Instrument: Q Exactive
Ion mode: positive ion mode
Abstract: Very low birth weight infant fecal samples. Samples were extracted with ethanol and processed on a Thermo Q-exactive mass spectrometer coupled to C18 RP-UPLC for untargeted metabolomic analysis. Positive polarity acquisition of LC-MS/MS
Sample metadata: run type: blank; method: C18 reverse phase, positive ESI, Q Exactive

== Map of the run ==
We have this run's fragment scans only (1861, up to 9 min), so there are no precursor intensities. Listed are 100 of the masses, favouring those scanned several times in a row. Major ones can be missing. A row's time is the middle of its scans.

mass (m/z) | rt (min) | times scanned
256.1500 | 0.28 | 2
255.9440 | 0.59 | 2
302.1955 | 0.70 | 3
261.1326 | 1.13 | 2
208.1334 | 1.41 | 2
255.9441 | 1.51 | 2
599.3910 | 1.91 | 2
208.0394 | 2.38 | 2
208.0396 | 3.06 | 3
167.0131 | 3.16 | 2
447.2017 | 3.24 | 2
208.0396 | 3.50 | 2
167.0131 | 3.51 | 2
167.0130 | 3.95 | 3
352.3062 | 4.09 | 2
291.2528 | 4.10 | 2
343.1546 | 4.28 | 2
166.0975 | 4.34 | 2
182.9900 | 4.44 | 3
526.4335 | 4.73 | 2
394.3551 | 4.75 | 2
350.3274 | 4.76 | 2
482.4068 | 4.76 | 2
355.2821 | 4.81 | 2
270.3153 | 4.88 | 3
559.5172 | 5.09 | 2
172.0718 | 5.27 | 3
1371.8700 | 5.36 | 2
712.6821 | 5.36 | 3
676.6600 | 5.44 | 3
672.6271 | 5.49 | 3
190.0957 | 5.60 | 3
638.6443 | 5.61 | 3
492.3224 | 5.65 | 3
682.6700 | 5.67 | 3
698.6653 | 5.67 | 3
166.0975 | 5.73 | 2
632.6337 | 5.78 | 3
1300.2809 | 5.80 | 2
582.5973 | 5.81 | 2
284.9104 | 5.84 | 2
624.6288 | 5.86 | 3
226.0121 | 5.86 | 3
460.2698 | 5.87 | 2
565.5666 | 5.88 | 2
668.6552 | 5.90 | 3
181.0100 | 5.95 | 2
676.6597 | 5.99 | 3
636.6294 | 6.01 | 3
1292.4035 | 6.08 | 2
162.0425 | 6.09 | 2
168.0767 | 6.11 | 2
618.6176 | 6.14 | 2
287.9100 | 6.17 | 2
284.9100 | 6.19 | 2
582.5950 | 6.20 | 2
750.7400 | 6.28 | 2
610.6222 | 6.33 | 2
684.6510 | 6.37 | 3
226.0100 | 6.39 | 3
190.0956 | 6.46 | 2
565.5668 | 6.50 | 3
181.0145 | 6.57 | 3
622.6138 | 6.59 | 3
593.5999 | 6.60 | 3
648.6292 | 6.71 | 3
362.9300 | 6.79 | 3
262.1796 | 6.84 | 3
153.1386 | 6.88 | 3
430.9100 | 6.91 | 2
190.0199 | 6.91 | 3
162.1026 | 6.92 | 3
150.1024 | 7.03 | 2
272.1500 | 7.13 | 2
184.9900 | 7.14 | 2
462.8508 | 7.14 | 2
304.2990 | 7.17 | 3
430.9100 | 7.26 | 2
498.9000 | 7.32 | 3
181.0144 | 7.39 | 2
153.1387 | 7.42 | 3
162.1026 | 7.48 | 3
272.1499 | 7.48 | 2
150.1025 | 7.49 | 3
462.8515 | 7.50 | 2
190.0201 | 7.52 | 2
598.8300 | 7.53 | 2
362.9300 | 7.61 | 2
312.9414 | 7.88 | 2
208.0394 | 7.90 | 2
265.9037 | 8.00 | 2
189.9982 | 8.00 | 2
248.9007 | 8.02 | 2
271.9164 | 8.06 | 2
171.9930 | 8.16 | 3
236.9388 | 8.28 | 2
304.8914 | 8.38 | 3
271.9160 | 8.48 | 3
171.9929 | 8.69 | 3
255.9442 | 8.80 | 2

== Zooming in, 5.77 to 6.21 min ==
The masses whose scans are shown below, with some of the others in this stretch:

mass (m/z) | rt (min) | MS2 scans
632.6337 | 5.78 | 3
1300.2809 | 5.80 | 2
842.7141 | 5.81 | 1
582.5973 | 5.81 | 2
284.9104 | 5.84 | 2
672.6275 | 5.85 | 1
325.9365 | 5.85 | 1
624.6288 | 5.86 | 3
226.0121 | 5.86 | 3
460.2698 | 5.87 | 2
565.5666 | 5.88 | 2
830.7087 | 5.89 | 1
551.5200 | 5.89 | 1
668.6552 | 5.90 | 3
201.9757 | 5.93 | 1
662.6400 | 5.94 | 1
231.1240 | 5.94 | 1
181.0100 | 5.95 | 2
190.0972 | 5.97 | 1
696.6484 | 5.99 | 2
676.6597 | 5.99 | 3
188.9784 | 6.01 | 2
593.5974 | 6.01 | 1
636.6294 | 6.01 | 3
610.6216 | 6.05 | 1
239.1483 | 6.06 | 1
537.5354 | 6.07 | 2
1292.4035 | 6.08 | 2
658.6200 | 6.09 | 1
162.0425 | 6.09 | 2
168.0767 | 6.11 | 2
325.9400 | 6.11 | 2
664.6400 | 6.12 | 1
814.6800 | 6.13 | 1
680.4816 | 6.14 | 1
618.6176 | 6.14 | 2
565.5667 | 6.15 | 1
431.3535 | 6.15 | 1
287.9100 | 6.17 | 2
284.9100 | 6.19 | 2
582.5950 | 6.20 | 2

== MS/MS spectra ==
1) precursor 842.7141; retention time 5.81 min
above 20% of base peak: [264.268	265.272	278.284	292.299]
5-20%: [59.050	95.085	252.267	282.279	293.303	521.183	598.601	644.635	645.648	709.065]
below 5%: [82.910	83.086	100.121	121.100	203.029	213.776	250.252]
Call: Probably HexCer 43:1;O3, C49H95NO9, as [M+H]+. A better scan would help confirm this.
Peak formulas, by exact mass: 644.635 C43H82NO2+; 292.299 C20H38N+; 282.279 C18H36NO+; 278.284 C19H36N+; 264.268 C18H34N+; 252.267 C17H34N+; 250.252 C17H32N+; 121.100 C9H13+; 95.085 C7H11+; 83.086 C6H11+; 59.050 C3H7O+

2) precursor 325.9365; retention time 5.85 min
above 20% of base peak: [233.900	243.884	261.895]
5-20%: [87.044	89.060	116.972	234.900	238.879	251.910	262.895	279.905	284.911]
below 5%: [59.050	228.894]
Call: Likely inorganic or metal-containing ion.

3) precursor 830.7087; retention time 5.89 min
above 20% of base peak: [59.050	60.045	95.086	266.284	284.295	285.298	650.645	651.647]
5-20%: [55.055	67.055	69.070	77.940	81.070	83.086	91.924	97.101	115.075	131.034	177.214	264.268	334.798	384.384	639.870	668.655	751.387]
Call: Tentatively the lipid HexCer 42:0;O3 (C48H95NO9, [M+H]+).
Peak formulas, by exact mass: 668.655 C42H86NO4+; 650.645 C42H84NO3+; 384.384 C24H50NO2+; 284.295 C18H38NO+; 266.284 C18H36N+; 264.268 C18H34N+; 131.034 C5H7O4+; 115.075 C6H11O2+; 97.101 C7H13+; 95.086 C7H11+; 83.086 C6H11+; 81.070 C6H9+; 69.070 C5H9+; 67.055 C5H7+; 60.045 C2H6NO+; 59.050 C3H7O+; 55.055 C4H7+

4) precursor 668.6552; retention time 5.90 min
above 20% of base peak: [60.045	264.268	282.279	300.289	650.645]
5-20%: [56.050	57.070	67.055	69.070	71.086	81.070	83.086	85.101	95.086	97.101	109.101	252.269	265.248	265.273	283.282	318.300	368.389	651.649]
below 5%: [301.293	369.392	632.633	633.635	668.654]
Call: Probably Cer 42:0;O3, C42H85NO4, as [M+H]+.
Peak formulas, by exact mass: 668.654 C42H86NO4+ (precursor); 650.645 C42H84NO3+ (loss of H2O); 632.633 C42H82NO2+ (loss of 2 H2O); 368.389 C24H50NO+; 318.300 C18H40NO3+; 300.289 C18H38NO2+; 282.279 C18H36NO+; 264.268 C18H34N+; 252.269 C17H34N+; 109.101 C8H13+; 97.101 C7H13+; 95.086 C7H11+; 85.101 C6H13+; 83.086 C6H11+; 81.070 C6H9+; 71.086 C5H11+; 69.070 C5H9+; 67.055 C5H7+; 60.045 C2H6NO+; 57.070 C4H9+; 56.050 C3H6N+

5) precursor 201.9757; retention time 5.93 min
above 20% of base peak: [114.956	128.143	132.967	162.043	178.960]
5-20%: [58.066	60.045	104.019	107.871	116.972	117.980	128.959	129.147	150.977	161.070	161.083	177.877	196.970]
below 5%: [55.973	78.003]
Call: Likely inorganic or metal-containing ion.

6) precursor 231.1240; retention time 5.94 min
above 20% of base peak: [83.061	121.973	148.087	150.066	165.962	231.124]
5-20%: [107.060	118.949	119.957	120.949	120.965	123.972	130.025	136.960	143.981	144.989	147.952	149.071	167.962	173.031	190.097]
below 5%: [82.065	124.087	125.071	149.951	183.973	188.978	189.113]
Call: C12H15N4O+; most likely C12H14N4O as [M+H]+. No structure assigned. A better scan would help confirm this.
Peak formulas, by exact mass: 231.124 C12H15N4O+ (precursor); 190.097 C10H12N3O+ (loss of C2H3N); 189.113 C10H13N4+ (loss of C2H2O); 150.066 C7H8N3O+ (loss of C5H7N); 149.071 C8H9N2O+ (loss of C4H6N2); 148.087 C8H10N3+ (loss of C4H5NO); 125.071 C6H9N2O+; 124.087 C6H10N3+; 107.060 C6H7N2+; 83.061 C4H7N2+; 82.065 C5H8N+

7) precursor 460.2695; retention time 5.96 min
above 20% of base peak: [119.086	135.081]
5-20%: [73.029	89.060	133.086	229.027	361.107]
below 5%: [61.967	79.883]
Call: Small ions: 119.086 C9H11+, 89.060 C4H9O2+, 73.029 C3H5O2+. Often a marker: 89.060 (polyethylene glycol unit); isomers are possible. Candidate ion formulas, none certain: C26H38NO6+, score 0.50.

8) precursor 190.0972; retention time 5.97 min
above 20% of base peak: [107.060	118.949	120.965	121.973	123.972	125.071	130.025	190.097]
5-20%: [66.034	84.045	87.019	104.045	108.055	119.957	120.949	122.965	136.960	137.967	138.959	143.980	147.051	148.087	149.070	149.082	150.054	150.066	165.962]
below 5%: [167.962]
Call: C10H12N3O+; most likely C10H11N3O as [M+H]+. No structure assigned. Some main peaks are unassigned, so the spectrum may be mixed.

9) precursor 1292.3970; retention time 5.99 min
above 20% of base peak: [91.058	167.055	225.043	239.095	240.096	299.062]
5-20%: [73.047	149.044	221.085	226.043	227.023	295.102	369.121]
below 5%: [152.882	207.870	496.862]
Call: Likely siloxane background ion.

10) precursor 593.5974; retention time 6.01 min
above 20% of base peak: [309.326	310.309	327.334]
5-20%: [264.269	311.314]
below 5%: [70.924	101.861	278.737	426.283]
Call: [M+H]+ of C38H76N2O2; probably CCCCCCCCCCCCCCCCCC(=O)NCCNC(=O)CCCCCCCCCCCCCCCCC or a near isomer.
Peak formulas, by exact mass: 310.309 C20H40NO+; 309.326 C20H41N2+; 264.269 C18H34N+

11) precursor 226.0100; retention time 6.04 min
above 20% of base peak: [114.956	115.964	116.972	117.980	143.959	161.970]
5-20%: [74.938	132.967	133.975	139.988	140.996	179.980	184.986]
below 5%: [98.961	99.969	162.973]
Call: Likely inorganic or metal-containing ion.

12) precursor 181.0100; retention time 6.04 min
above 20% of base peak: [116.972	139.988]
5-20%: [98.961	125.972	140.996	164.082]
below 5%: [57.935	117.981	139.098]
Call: Likely inorganic or metal-containing ion. A better scan would help confirm this.

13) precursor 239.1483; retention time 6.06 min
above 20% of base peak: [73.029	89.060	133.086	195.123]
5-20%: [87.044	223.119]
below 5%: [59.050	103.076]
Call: Likely pentaethylene glycol, OCCOCCOCCOCCOCCO (C10H22O6, [M+H]+).
Peak formulas, by exact mass: 223.119 C9H19O6+ (loss of CH4); 195.123 C8H19O5+ (loss of C2H4O); 133.086 C6H13O3+ (*CCOCCOCCO); 89.060 C4H9O2+ (*CCOCCO); 87.044 C4H7O2+; 73.029 C3H5O2+
Structure candidates for C10H22O6 [M+H]+, most likely first: 0.88 pentaethylene glycol, OCCOCCOCCOCCOCCO; 0.12 something else

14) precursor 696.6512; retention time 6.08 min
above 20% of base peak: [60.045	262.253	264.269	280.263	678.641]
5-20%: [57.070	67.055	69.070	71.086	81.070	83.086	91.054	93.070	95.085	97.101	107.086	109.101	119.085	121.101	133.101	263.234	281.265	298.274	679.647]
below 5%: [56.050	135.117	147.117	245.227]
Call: Tentative composition C43H86NO5+.
Peak formulas, by exact mass: 678.641 C43H84NO4+ (loss of H2O); 298.274 C18H36NO2+; 280.263 C18H34NO+; 264.269 C18H34N+; 262.253 C18H32N+; 245.227 C18H29+; 147.117 C11H15+; 135.117 C10H15+; 133.101 C10H13+; 121.101 C9H13+; 119.085 C9H11+; 109.101 C8H13+; 107.086 C8H11+; 97.101 C7H13+; 95.085 C7H11+; 93.070 C7H9+; 91.054 C7H7+; 83.086 C6H11+; 81.070 C6H9+; 71.086 C5H11+; 69.070 C5H9+; 67.055 C5H7+; 60.045 C2H6NO+; 57.070 C4H9+; 56.050 C3H6N+

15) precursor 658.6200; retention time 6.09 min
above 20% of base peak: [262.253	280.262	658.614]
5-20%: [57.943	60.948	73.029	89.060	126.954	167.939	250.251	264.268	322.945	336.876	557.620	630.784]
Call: Small ions: 89.060 C4H9O2+, 73.029 C3H5O2+.

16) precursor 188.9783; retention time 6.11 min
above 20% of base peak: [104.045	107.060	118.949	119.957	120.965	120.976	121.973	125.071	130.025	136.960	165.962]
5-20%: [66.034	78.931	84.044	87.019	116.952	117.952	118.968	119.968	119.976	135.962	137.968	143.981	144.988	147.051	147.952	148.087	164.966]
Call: Likely inorganic or metal-containing ion. A better scan would help confirm this.

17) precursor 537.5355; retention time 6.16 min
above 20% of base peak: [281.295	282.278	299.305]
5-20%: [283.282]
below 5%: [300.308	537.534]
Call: [M+H]+ of C34H68N2O2; a weak lead is N-[2-(hexadecanoylamino)ethyl]hexadecanamide, CCCCCCCCCCCCCCCC(=O)NCCNC(=O)CCCCCCCCCCCCCCC or something close to it.
Peak formulas, by exact mass: 537.534 C34H69N2O2+ (precursor); 299.305 C18H39N2O+; 282.278 C18H36NO+; 281.295 C18H37N2+

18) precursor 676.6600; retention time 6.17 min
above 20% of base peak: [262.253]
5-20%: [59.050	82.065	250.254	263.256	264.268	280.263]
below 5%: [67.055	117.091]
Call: Tentatively the lipid Cer 44:2;O2 (C44H85NO3, [M+H]+).
Peak formulas, by exact mass: 280.263 C18H34NO+; 264.268 C18H34N+; 262.253 C18H32N+; 250.254 C17H32N+; 82.065 C5H8N+; 59.050 C3H7O+

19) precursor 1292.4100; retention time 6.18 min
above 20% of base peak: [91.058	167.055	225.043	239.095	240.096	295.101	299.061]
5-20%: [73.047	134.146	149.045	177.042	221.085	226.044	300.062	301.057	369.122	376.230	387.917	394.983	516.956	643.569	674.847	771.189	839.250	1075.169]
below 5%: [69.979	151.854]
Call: Likely siloxane background ion.

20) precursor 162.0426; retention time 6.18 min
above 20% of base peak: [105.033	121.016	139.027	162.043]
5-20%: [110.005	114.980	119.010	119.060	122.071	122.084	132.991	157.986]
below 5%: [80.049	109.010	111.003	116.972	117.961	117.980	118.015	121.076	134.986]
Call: Probably not a sample metabolite as such: calcium adduct ion, CaC2H10N4O2+.

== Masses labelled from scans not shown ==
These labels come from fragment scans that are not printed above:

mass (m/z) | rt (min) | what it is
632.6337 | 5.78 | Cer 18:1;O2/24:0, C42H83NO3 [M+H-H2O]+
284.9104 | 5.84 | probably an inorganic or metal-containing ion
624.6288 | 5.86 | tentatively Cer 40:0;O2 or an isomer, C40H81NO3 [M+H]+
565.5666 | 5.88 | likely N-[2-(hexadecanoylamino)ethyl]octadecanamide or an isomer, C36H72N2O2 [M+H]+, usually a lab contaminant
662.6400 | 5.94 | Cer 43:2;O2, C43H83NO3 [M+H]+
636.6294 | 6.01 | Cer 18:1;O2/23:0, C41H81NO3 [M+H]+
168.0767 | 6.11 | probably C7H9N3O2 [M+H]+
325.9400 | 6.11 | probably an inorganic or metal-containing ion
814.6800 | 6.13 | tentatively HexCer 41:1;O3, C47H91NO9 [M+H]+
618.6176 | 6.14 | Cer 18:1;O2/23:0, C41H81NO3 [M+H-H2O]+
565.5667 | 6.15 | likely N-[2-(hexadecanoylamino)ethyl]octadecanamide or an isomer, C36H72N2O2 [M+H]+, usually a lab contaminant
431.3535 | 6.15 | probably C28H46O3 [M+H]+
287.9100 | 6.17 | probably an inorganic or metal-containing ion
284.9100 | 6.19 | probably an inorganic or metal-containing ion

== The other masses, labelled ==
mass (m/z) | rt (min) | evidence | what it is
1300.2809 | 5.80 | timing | probably [2M+H]+ of the molecule that gives 632.6337 (Cer 18:1;O2/24:0)
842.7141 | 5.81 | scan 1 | likely HexCer 43:1;O3, C49H95NO9 [M+H]+
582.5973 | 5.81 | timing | probably [M+NH4]+ of the molecule that gives 565.5666 (likely N-[2-(hexadecanoylamino)ethyl]octadecanamide or an isomer), usually a lab contaminant
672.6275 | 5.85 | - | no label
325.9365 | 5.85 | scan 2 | probably an inorganic or metal-containing ion
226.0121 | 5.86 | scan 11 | probably an inorganic or metal-containing ion
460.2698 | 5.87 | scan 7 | no label
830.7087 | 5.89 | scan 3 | tentatively HexCer 42:0;O3, C48H95NO9 [M+H]+
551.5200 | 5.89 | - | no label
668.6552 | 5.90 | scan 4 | likely Cer 42:0;O3, C42H85NO4 [M+H]+
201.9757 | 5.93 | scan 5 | probably an inorganic or metal-containing ion
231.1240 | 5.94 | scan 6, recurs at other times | probably C12H14N4O [M+H]+ (perhaps background, or a peak's tail)
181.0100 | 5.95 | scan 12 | probably an inorganic or metal-containing ion
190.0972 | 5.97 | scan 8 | probably C10H11N3O [M+H]+ (the spectrum may be mixed)
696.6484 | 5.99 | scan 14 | tentatively C43H86NO5+
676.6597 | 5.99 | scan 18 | tentatively Cer 44:2;O2, C44H85NO3 [M+H]+
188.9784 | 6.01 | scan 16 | probably an inorganic or metal-containing ion
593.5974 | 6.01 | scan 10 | likely CCCCCCCCCCCCCCCCCC(=O)NCCNC(=O)CCCCCCCCCCCCCCCCC or an isomer, C38H76N2O2 [M+H]+, usually a lab contaminant
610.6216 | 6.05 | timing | probably [M+NH4]+ of the molecule that gives 593.5974 (C38H76N2O2), usually a lab contaminant
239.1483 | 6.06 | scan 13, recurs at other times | likely pentaethylene glycol, C10H22O6 [M+H]+, usually a lab contaminant (perhaps background, or a peak's tail)
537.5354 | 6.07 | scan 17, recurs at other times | tentatively N-[2-(hexadecanoylamino)ethyl]hexadecanamide or an isomer, C34H68N2O2 [M+H]+, usually a lab contaminant (perhaps background, or a peak's tail)
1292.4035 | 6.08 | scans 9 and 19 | probably a siloxane background ion
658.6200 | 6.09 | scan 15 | no label
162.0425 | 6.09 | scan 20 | probably a calcium adduct ion
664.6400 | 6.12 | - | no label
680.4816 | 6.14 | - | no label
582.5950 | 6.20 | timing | probably [M+NH4]+ of the molecule that gives 565.5667 (likely N-[2-(hexadecanoylamino)ethyl]octadecanamide or an isomer), usually a lab contaminant

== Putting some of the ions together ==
- At 5.78 min, 2 masses probably come from one molecule, Cer 18:1;O2/24:0 (C42H83NO3): 632.6337 [M+H-H2O]+ and 1300.2809 [2M+H]+.
- At 5.88 min, 2 masses probably come from one molecule, likely N-[2-(hexadecanoylamino)ethyl]octadecanamide or an isomer (C36H72N2O2), usually a lab contaminant: 565.5666 [M+H]+ and 582.5973 [M+NH4]+.
- At 6.01 min, 2 masses probably come from one molecule, likely CCCCCCCCCCCCCCCCCC(=O)NCCNC(=O)CCCCCCCCCCCCCCCCC or an isomer (C38H76N2O2), usually a lab contaminant: 593.5974 [M+H]+ and 610.6216 [M+NH4]+.
- At 6.15 min, 2 masses probably come from one molecule, likely N-[2-(hexadecanoylamino)ethyl]octadecanamide or an isomer (C36H72N2O2), usually a lab contaminant: 565.5667 [M+H]+ and 582.5950 [M+NH4]+.